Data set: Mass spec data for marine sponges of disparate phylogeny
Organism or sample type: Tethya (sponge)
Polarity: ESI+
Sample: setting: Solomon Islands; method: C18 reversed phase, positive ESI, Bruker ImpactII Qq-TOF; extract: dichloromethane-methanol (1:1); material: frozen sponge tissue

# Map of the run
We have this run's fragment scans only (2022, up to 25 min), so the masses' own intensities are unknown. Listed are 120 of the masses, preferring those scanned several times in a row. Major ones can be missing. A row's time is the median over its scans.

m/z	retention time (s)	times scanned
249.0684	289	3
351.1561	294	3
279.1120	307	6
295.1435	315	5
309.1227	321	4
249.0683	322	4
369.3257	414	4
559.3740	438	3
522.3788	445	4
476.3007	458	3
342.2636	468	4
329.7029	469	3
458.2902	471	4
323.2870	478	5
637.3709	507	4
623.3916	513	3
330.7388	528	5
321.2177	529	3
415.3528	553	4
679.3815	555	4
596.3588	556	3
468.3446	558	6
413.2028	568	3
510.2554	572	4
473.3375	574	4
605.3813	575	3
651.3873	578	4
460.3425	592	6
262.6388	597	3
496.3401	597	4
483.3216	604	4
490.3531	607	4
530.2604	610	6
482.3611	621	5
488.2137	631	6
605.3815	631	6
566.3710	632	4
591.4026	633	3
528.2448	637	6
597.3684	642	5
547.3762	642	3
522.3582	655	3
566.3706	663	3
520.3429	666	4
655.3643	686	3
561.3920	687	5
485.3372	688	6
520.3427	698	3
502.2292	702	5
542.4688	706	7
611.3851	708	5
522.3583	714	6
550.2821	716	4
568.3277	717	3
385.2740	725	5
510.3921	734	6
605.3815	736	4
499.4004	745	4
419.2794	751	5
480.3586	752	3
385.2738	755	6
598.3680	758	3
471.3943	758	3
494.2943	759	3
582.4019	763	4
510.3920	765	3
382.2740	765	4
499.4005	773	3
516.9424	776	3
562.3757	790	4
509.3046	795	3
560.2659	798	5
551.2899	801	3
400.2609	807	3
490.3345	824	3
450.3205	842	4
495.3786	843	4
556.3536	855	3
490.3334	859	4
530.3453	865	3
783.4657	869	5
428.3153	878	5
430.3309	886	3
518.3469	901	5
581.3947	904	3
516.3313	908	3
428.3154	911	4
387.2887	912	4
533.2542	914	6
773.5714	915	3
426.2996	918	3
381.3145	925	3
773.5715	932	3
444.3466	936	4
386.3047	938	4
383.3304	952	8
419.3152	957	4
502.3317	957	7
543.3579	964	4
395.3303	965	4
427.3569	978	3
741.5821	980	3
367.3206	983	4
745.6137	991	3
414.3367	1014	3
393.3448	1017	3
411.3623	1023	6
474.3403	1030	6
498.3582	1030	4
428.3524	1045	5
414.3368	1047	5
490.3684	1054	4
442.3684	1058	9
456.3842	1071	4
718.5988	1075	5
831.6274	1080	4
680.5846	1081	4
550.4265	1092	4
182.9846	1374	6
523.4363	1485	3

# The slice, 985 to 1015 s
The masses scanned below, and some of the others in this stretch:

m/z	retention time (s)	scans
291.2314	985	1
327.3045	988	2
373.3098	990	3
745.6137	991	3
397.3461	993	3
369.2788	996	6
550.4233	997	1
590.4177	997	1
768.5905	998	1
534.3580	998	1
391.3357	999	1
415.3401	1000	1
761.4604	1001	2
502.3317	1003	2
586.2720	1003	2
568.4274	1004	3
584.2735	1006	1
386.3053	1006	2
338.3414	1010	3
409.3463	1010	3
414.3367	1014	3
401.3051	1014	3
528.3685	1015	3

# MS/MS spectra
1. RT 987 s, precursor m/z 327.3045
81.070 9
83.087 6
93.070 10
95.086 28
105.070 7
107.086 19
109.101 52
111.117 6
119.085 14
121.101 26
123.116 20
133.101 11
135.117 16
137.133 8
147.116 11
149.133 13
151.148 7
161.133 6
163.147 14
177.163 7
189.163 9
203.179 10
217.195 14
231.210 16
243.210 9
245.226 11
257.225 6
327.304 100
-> Composition C24H39+; not identified further. Confidence 0.92.
Peaks:
- 327.304 C24H39+ precursor
- 257.225 C19H29+ loss of C5H10
- 245.226 C18H29+ loss of C6H10
- 243.210 C18H27+ loss of C6H12
- 231.210 C17H27+ loss of C7H12
- 217.195 C16H25+
- 203.179 C15H23+
- 189.163 C14H21+
- 177.163 C13H21+
- 163.147 C12H19+
- 161.133 C12H17+
- 151.148 C11H19+
- 149.133 C11H17+
- 147.116 C11H15+
- 119.085 C9H11+
- 111.117 C8H15+
- 109.101 C8H13+
- 107.086 C8H11+
- 105.070 C8H9+
- 95.086 C7H11+
- 93.070 C7H9+
- 83.087 C6H11+
- 81.070 C6H9+

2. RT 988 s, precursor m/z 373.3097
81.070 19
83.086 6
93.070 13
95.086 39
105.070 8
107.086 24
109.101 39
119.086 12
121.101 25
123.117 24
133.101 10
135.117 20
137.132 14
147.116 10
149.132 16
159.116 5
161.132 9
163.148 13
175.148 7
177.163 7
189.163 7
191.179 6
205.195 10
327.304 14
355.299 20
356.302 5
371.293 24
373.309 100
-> Composition C25H41O2+; not identified further. Confidence 1.00.
Peaks:
- 373.309 C25H41O2+ precursor
- 355.299 C25H39O+ loss of H2O
- 327.304 C24H39+ loss of CH2O2
- 205.195 C15H25+
- 191.179 C14H23+
- 189.163 C14H21+
- 177.163 C13H21+
- 175.148 C13H19+
- 163.148 C12H19+
- 161.132 C12H17+
- 159.116 C12H15+
- 149.132 C11H17+
- 147.116 C11H15+
- 119.086 C9H11+
- 109.101 C8H13+
- 107.086 C8H11+
- 105.070 C8H9+
- 95.086 C7H11+
- 93.070 C7H9+
- 83.086 C6H11+
- 81.070 C6H9+

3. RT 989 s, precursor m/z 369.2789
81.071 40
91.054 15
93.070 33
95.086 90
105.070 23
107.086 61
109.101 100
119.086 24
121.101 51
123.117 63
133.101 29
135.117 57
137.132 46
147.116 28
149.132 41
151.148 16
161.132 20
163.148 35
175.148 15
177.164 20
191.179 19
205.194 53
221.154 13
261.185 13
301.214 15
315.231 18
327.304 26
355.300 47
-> Composition C25H37O2+; not identified further. Confidence 1.00.
Peaks:
- 315.231 C21H31O2+ loss of C4H6
- 301.214 C20H29O2+ loss of C5H8
- 261.185 C17H25O2+
- 221.154 C14H21O2+
- 205.194 C15H25+
- 191.179 C14H23+
- 177.164 C13H21+
- 175.148 C13H19+
- 163.148 C12H19+
- 161.132 C12H17+
- 151.148 C11H19+
- 149.132 C11H17+
- 147.116 C11H15+
- 119.086 C9H11+
- 109.101 C8H13+
- 107.086 C8H11+
- 105.070 C8H9+
- 95.086 C7H11+
- 93.070 C7H9+
- 91.054 C7H7+
- 81.071 C6H9+

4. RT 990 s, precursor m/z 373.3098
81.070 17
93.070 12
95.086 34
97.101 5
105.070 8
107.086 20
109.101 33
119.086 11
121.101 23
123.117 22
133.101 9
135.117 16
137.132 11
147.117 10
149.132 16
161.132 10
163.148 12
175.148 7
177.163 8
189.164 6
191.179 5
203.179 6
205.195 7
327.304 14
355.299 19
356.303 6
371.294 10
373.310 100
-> Composition C25H41O2+; not identified further. Confidence 1.00.
Peaks:
- 373.310 C25H41O2+ precursor
- 355.299 C25H39O+ loss of H2O
- 327.304 C24H39+ loss of CH2O2
- 205.195 C15H25+
- 203.179 C15H23+
- 191.179 C14H23+
- 189.164 C14H21+
- 177.163 C13H21+
- 175.148 C13H19+
- 163.148 C12H19+
- 161.132 C12H17+
- 149.132 C11H17+
- 147.117 C11H15+
- 119.086 C9H11+
- 109.101 C8H13+
- 107.086 C8H11+
- 105.070 C8H9+
- 97.101 C7H13+
- 95.086 C7H11+
- 93.070 C7H9+
- 81.070 C6H9+

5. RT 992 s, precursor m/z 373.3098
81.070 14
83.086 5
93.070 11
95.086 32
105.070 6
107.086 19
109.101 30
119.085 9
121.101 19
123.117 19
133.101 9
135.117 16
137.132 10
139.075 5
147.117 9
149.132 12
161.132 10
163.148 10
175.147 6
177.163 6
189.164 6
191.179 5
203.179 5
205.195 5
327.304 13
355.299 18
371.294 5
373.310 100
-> Composition C25H41O2+; not identified further. Confidence 1.00.
Peaks:
- 373.310 C25H41O2+ precursor
- 355.299 C25H39O+ loss of H2O
- 327.304 C24H39+ loss of CH2O2
- 205.195 C15H25+
- 203.179 C15H23+
- 191.179 C14H23+
- 189.164 C14H21+
- 177.163 C13H21+
- 175.147 C13H19+
- 163.148 C12H19+
- 161.132 C12H17+
- 149.132 C11H17+
- 147.117 C11H15+
- 139.075 C8H11O2+
- 119.085 C9H11+
- 109.101 C8H13+
- 107.086 C8H11+
- 105.070 C8H9+
- 95.086 C7H11+
- 93.070 C7H9+
- 83.086 C6H11+
- 81.070 C6H9+

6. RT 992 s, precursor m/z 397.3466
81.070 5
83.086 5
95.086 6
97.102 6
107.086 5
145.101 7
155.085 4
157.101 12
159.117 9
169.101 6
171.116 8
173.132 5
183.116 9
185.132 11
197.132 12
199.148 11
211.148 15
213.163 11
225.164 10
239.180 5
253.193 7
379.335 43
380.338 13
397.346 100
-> Composition C28H45O+; not identified further. Confidence 1.00.
Peaks:
- 397.346 C28H45O+ precursor
- 379.335 C28H43+ loss of H2O
- 253.193 C19H25+
- 239.180 C18H23+
- 225.164 C17H21+
- 213.163 C16H21+
- 211.148 C16H19+
- 199.148 C15H19+
- 197.132 C15H17+
- 185.132 C14H17+
- 183.116 C14H15+
- 173.132 C13H17+
- 171.116 C13H15+
- 169.101 C13H13+
- 159.117 C12H15+
- 157.101 C12H13+
- 155.085 C12H11+
- 145.101 C11H13+
- 107.086 C8H11+
- 97.102 C7H13+
- 95.086 C7H11+
- 83.086 C6H11+
- 81.070 C6H9+

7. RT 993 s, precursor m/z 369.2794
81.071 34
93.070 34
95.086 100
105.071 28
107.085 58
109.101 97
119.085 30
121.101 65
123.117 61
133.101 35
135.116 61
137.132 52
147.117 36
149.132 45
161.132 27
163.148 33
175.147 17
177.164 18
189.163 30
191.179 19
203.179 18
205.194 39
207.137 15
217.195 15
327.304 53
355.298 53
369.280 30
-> Composition C25H37O2+; not identified further. Confidence 1.00.
Peaks:
- 369.280 C25H37O2+ precursor
- 217.195 C16H25+
- 207.137 C13H19O2+
- 205.194 C15H25+
- 203.179 C15H23+
- 191.179 C14H23+
- 189.163 C14H21+
- 177.164 C13H21+
- 175.147 C13H19+
- 163.148 C12H19+
- 161.132 C12H17+
- 149.132 C11H17+
- 147.117 C11H15+
- 119.085 C9H11+
- 109.101 C8H13+
- 107.085 C8H11+
- 105.071 C8H9+
- 95.086 C7H11+
- 93.070 C7H9+
- 81.071 C6H9+

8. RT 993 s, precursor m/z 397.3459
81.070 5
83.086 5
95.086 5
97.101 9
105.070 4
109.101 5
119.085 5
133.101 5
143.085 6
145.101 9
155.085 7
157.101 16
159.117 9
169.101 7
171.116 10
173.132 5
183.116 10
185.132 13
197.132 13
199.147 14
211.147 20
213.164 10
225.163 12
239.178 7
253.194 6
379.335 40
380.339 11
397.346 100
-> Composition C28H45O+; not identified further. Confidence 1.00.
Peaks:
- 397.346 C28H45O+ precursor
- 379.335 C28H43+ loss of H2O
- 253.194 C19H25+
- 239.178 C18H23+
- 225.163 C17H21+
- 213.164 C16H21+
- 211.147 C16H19+
- 199.147 C15H19+
- 197.132 C15H17+
- 185.132 C14H17+
- 183.116 C14H15+
- 173.132 C13H17+
- 171.116 C13H15+
- 169.101 C13H13+
- 159.117 C12H15+
- 157.101 C12H13+
- 155.085 C12H11+
- 145.101 C11H13+
- 143.085 C11H11+
- 119.085 C9H11+
- 109.101 C8H13+
- 105.070 C8H9+
- 97.101 C7H13+
- 95.086 C7H11+
- 83.086 C6H11+
- 81.070 C6H9+

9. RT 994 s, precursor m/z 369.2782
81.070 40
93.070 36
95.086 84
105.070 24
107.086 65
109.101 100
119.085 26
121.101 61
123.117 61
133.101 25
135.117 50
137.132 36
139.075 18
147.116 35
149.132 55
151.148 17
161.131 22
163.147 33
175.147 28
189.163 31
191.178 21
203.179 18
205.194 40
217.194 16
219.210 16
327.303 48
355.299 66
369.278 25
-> Composition C25H37O2+; not identified further. Confidence 1.00.
Peaks:
- 369.278 C25H37O2+ precursor
- 219.210 C16H27+
- 217.194 C16H25+
- 205.194 C15H25+
- 203.179 C15H23+
- 191.178 C14H23+
- 189.163 C14H21+
- 175.147 C13H19+
- 163.147 C12H19+
- 161.131 C12H17+
- 151.148 C11H19+
- 149.132 C11H17+
- 147.116 C11H15+
- 139.075 C8H11O2+
- 119.085 C9H11+
- 109.101 C8H13+
- 107.086 C8H11+
- 105.070 C8H9+
- 95.086 C7H11+
- 93.070 C7H9+
- 81.070 C6H9+

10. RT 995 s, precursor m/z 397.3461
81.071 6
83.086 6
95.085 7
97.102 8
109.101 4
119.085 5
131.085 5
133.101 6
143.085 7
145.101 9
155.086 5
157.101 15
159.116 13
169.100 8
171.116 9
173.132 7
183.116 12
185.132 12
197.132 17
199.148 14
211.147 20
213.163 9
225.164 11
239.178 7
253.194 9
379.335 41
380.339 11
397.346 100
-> Composition C28H45O+; not identified further. Confidence 1.00. Class: Steroids and steroid derivatives.
Peaks:
- 397.346 C28H45O+ precursor
- 379.335 C28H43+ loss of H2O
- 253.194 C19H25+
- 239.178 C18H23+
- 225.164 C17H21+
- 213.163 C16H21+
- 211.147 C16H19+
- 199.148 C15H19+
- 197.132 C15H17+
- 185.132 C14H17+
- 183.116 C14H15+
- 173.132 C13H17+
- 171.116 C13H15+
- 169.100 C13H13+
- 159.116 C12H15+
- 157.101 C12H13+
- 155.086 C12H11+
- 145.101 C11H13+
- 143.085 C11H11+
- 131.085 C10H11+
- 119.085 C9H11+
- 109.101 C8H13+
- 97.102 C7H13+
- 95.085 C7H11+
- 83.086 C6H11+
- 81.071 C6H9+

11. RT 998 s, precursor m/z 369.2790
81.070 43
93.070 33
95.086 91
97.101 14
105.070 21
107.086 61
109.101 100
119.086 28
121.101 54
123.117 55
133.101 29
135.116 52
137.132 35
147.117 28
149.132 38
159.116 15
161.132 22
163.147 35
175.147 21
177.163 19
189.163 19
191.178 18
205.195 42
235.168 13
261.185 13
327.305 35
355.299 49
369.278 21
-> Composition C25H37O2+; not identified further. Confidence 1.00.
Peaks:
- 369.278 C25H37O2+ precursor
- 261.185 C17H25O2+
- 235.168 C15H23O2+
- 205.195 C15H25+
- 191.178 C14H23+
- 189.163 C14H21+
- 177.163 C13H21+
- 175.147 C13H19+
- 163.147 C12H19+
- 161.132 C12H17+
- 159.116 C12H15+
- 149.132 C11H17+
- 147.117 C11H15+
- 119.086 C9H11+
- 109.101 C8H13+
- 107.086 C8H11+
- 105.070 C8H9+
- 97.101 C7H13+
- 95.086 C7H11+
- 93.070 C7H9+
- 81.070 C6H9+

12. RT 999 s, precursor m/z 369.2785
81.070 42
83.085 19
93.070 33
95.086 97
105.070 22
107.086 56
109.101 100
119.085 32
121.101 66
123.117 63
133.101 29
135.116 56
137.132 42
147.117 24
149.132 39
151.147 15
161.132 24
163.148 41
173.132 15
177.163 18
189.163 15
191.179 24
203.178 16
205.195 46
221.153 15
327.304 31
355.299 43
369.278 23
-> Composition C25H37O2+; not identified further. Confidence 1.00.
Peaks:
- 369.278 C25H37O2+ precursor
- 221.153 C14H21O2+
- 205.195 C15H25+
- 203.178 C15H23+
- 191.179 C14H23+
- 189.163 C14H21+
- 177.163 C13H21+
- 173.132 C13H17+
- 163.148 C12H19+
- 161.132 C12H17+
- 151.147 C11H19+
- 149.132 C11H17+
- 147.117 C11H15+
- 119.085 C9H11+
- 109.101 C8H13+
- 107.086 C8H11+
- 105.070 C8H9+
- 95.086 C7H11+
- 93.070 C7H9+
- 83.085 C6H11+
- 81.070 C6H9+

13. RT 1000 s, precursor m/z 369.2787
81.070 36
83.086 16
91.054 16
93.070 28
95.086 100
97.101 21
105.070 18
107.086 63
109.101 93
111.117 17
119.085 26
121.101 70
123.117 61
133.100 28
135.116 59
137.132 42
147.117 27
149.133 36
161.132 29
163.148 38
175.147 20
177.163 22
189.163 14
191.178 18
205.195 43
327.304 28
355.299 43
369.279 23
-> Composition C25H37O2+; not identified further. Confidence 1.00.
Peaks:
- 369.279 C25H37O2+ precursor
- 205.195 C15H25+
- 191.178 C14H23+
- 189.163 C14H21+
- 177.163 C13H21+
- 175.147 C13H19+
- 163.148 C12H19+
- 161.132 C12H17+
- 149.133 C11H17+
- 147.117 C11H15+
- 119.085 C9H11+
- 111.117 C8H15+
- 109.101 C8H13+
- 107.086 C8H11+
- 105.070 C8H9+
- 97.101 C7H13+
- 95.086 C7H11+
- 93.070 C7H9+
- 91.054 C7H7+
- 83.086 C6H11+
- 81.070 C6H9+

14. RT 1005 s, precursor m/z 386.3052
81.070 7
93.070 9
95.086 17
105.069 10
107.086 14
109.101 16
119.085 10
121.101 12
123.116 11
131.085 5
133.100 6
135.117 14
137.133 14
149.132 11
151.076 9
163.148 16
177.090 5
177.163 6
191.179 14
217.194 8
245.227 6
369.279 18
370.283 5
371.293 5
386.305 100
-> Composition C25H40NO2+; not identified further. Confidence 0.99.
Peaks:
- 386.305 C25H40NO2+ precursor
- 369.279 C25H37O2+ loss of NH3
- 245.227 C18H29+
- 217.194 C16H25+
- 191.179 C14H23+
- 177.163 C13H21+
- 177.090 C11H13O2+
- 163.148 C12H19+
- 151.076 C9H11O2+
- 149.132 C11H17+
- 131.085 C10H11+
- 119.085 C9H11+
- 109.101 C8H13+
- 107.086 C8H11+
- 105.069 C8H9+
- 95.086 C7H11+
- 93.070 C7H9+
- 81.070 C6H9+

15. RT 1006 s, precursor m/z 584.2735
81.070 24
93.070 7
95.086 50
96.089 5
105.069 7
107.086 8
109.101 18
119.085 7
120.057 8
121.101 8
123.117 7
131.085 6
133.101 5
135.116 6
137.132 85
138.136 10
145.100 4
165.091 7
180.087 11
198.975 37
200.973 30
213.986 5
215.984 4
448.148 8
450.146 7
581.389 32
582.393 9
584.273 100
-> Small ions: 119.085 C9H11+, 109.101 C8H13+, 107.086 C8H11+, 105.069 C8H9+, 95.086 C7H11+, 93.070 C7H9+, 81.070 C6H9+.

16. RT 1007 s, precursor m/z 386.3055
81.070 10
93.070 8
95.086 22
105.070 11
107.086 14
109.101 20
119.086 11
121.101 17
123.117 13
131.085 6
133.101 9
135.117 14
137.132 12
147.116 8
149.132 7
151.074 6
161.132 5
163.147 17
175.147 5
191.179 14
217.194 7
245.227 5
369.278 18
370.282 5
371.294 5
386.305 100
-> Composition C25H40NO2+; not identified further. Confidence 0.99.
Peaks:
- 386.305 C25H40NO2+ precursor
- 369.278 C25H37O2+ loss of NH3
- 245.227 C18H29+
- 217.194 C16H25+
- 191.179 C14H23+
- 175.147 C13H19+
- 163.147 C12H19+
- 161.132 C12H17+
- 151.074 C9H11O2+
- 149.132 C11H17+
- 147.116 C11H15+
- 131.085 C10H11+
- 119.086 C9H11+
- 109.101 C8H13+
- 107.086 C8H11+
- 105.070 C8H9+
- 95.086 C7H11+
- 93.070 C7H9+
- 81.070 C6H9+

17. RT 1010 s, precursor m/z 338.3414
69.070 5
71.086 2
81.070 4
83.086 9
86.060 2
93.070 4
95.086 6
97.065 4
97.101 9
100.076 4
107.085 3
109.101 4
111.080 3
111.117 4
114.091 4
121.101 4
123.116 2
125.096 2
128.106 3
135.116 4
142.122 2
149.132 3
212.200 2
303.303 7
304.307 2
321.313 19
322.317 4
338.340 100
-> Likely formula C22H43NO ([M+H]+, ion C22H44NO+). Confidence 0.98.
Peaks:
- 338.340 C22H44NO+ precursor
- 321.313 C22H41O+ loss of NH3
- 303.303 C22H39+ loss of H2O + NH3
- 212.200 C13H26NO+
- 149.132 C11H17+
- 142.122 C8H16NO+
- 128.106 C7H14NO+
- 125.096 C8H13O+
- 114.091 C6H12NO+
- 111.117 C8H15+
- 111.080 C7H11O+
- 109.101 C8H13+
- 107.085 C8H11+
- 100.076 C5H10NO+
- 97.101 C7H13+
- 97.065 C6H9O+
- 95.086 C7H11+
- 93.070 C7H9+
- 86.060 C4H8NO+
- 83.086 C6H11+
- 81.070 C6H9+
- 71.086 C5H11+
- 69.070 C5H9+

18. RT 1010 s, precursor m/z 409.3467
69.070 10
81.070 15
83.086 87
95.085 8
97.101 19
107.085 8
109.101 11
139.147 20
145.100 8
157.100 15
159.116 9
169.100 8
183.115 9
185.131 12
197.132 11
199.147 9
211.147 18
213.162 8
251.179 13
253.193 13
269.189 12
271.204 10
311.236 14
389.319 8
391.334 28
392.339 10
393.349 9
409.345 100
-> Composition C29H45O+; not identified further. Confidence 0.99. Class: Steroids and steroid derivatives.
Peaks:
- 409.345 C29H45O+ precursor
- 391.334 C29H43+ loss of H2O
- 311.236 C22H31O+ loss of C7H14
- 271.204 C19H27O+
- 269.189 C19H25O+
- 253.193 C19H25+
- 251.179 C19H23+
- 213.162 C16H21+
- 211.147 C16H19+
- 199.147 C15H19+
- 197.132 C15H17+
- 185.131 C14H17+
- 169.100 C13H13+
- 159.116 C12H15+
- 157.100 C12H13+
- 139.147 C10H19+
- 109.101 C8H13+
- 107.085 C8H11+
- 97.101 C7H13+
- 95.085 C7H11+
- 83.086 C6H11+
- 81.070 C6H9+
- 69.070 C5H9+

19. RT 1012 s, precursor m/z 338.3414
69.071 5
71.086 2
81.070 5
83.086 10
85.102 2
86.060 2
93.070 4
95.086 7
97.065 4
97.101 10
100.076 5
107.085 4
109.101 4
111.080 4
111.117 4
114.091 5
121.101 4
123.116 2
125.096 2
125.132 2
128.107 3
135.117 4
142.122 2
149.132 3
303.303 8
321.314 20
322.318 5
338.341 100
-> Likely formula C22H43NO ([M+H]+, ion C22H44NO+). Confidence 0.98.
Peaks:
- 338.341 C22H44NO+ precursor
- 321.314 C22H41O+ loss of NH3
- 303.303 C22H39+ loss of H2O + NH3
- 149.132 C11H17+
- 142.122 C8H16NO+
- 128.107 C7H14NO+
- 125.132 C9H17+
- 125.096 C8H13O+
- 114.091 C6H12NO+
- 111.117 C8H15+
- 111.080 C7H11O+
- 109.101 C8H13+
- 107.085 C8H11+
- 100.076 C5H10NO+
- 97.101 C7H13+
- 97.065 C6H9O+
- 95.086 C7H11+
- 93.070 C7H9+
- 86.060 C4H8NO+
- 85.102 C6H13+
- 83.086 C6H11+
- 81.070 C6H9+
- 71.086 C5H11+
- 69.071 C5H9+

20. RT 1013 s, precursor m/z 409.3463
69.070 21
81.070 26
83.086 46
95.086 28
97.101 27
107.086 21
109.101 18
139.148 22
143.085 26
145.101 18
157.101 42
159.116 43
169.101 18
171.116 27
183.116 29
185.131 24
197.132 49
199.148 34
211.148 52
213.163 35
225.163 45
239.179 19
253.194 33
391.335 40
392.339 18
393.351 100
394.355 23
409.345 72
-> Composition C29H45O+; not identified further. Confidence 0.99.
Peaks:
- 409.345 C29H45O+ precursor
- 391.335 C29H43+ loss of H2O
- 253.194 C19H25+
- 239.179 C18H23+
- 225.163 C17H21+
- 213.163 C16H21+
- 211.148 C16H19+
- 199.148 C15H19+
- 197.132 C15H17+
- 185.131 C14H17+
- 183.116 C14H15+
- 171.116 C13H15+
- 169.101 C13H13+
- 159.116 C12H15+
- 157.101 C12H13+
- 145.101 C11H13+
- 143.085 C11H11+
- 139.148 C10H19+
- 109.101 C8H13+
- 107.086 C8H11+
- 97.101 C7H13+
- 95.086 C7H11+
- 83.086 C6H11+
- 81.070 C6H9+
- 69.070 C5H9+

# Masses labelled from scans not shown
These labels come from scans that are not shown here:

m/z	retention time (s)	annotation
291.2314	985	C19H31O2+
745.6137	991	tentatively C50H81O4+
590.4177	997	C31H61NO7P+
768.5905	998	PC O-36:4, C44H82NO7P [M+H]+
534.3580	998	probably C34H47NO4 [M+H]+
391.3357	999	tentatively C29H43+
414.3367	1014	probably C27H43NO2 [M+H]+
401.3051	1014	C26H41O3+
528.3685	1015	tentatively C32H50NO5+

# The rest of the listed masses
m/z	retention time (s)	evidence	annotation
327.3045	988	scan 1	C24H39+
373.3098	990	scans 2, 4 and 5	C25H41O2+
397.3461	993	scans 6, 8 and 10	C28H45O+
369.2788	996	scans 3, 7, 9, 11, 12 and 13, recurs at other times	C25H37O2+ (perhaps background, or a peak's tail)
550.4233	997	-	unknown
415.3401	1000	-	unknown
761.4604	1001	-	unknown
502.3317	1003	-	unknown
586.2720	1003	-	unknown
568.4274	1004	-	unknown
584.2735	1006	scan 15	unknown
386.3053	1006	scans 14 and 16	C25H40NO2+
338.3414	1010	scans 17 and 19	probably C22H43NO [M+H]+
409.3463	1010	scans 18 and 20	C29H45O+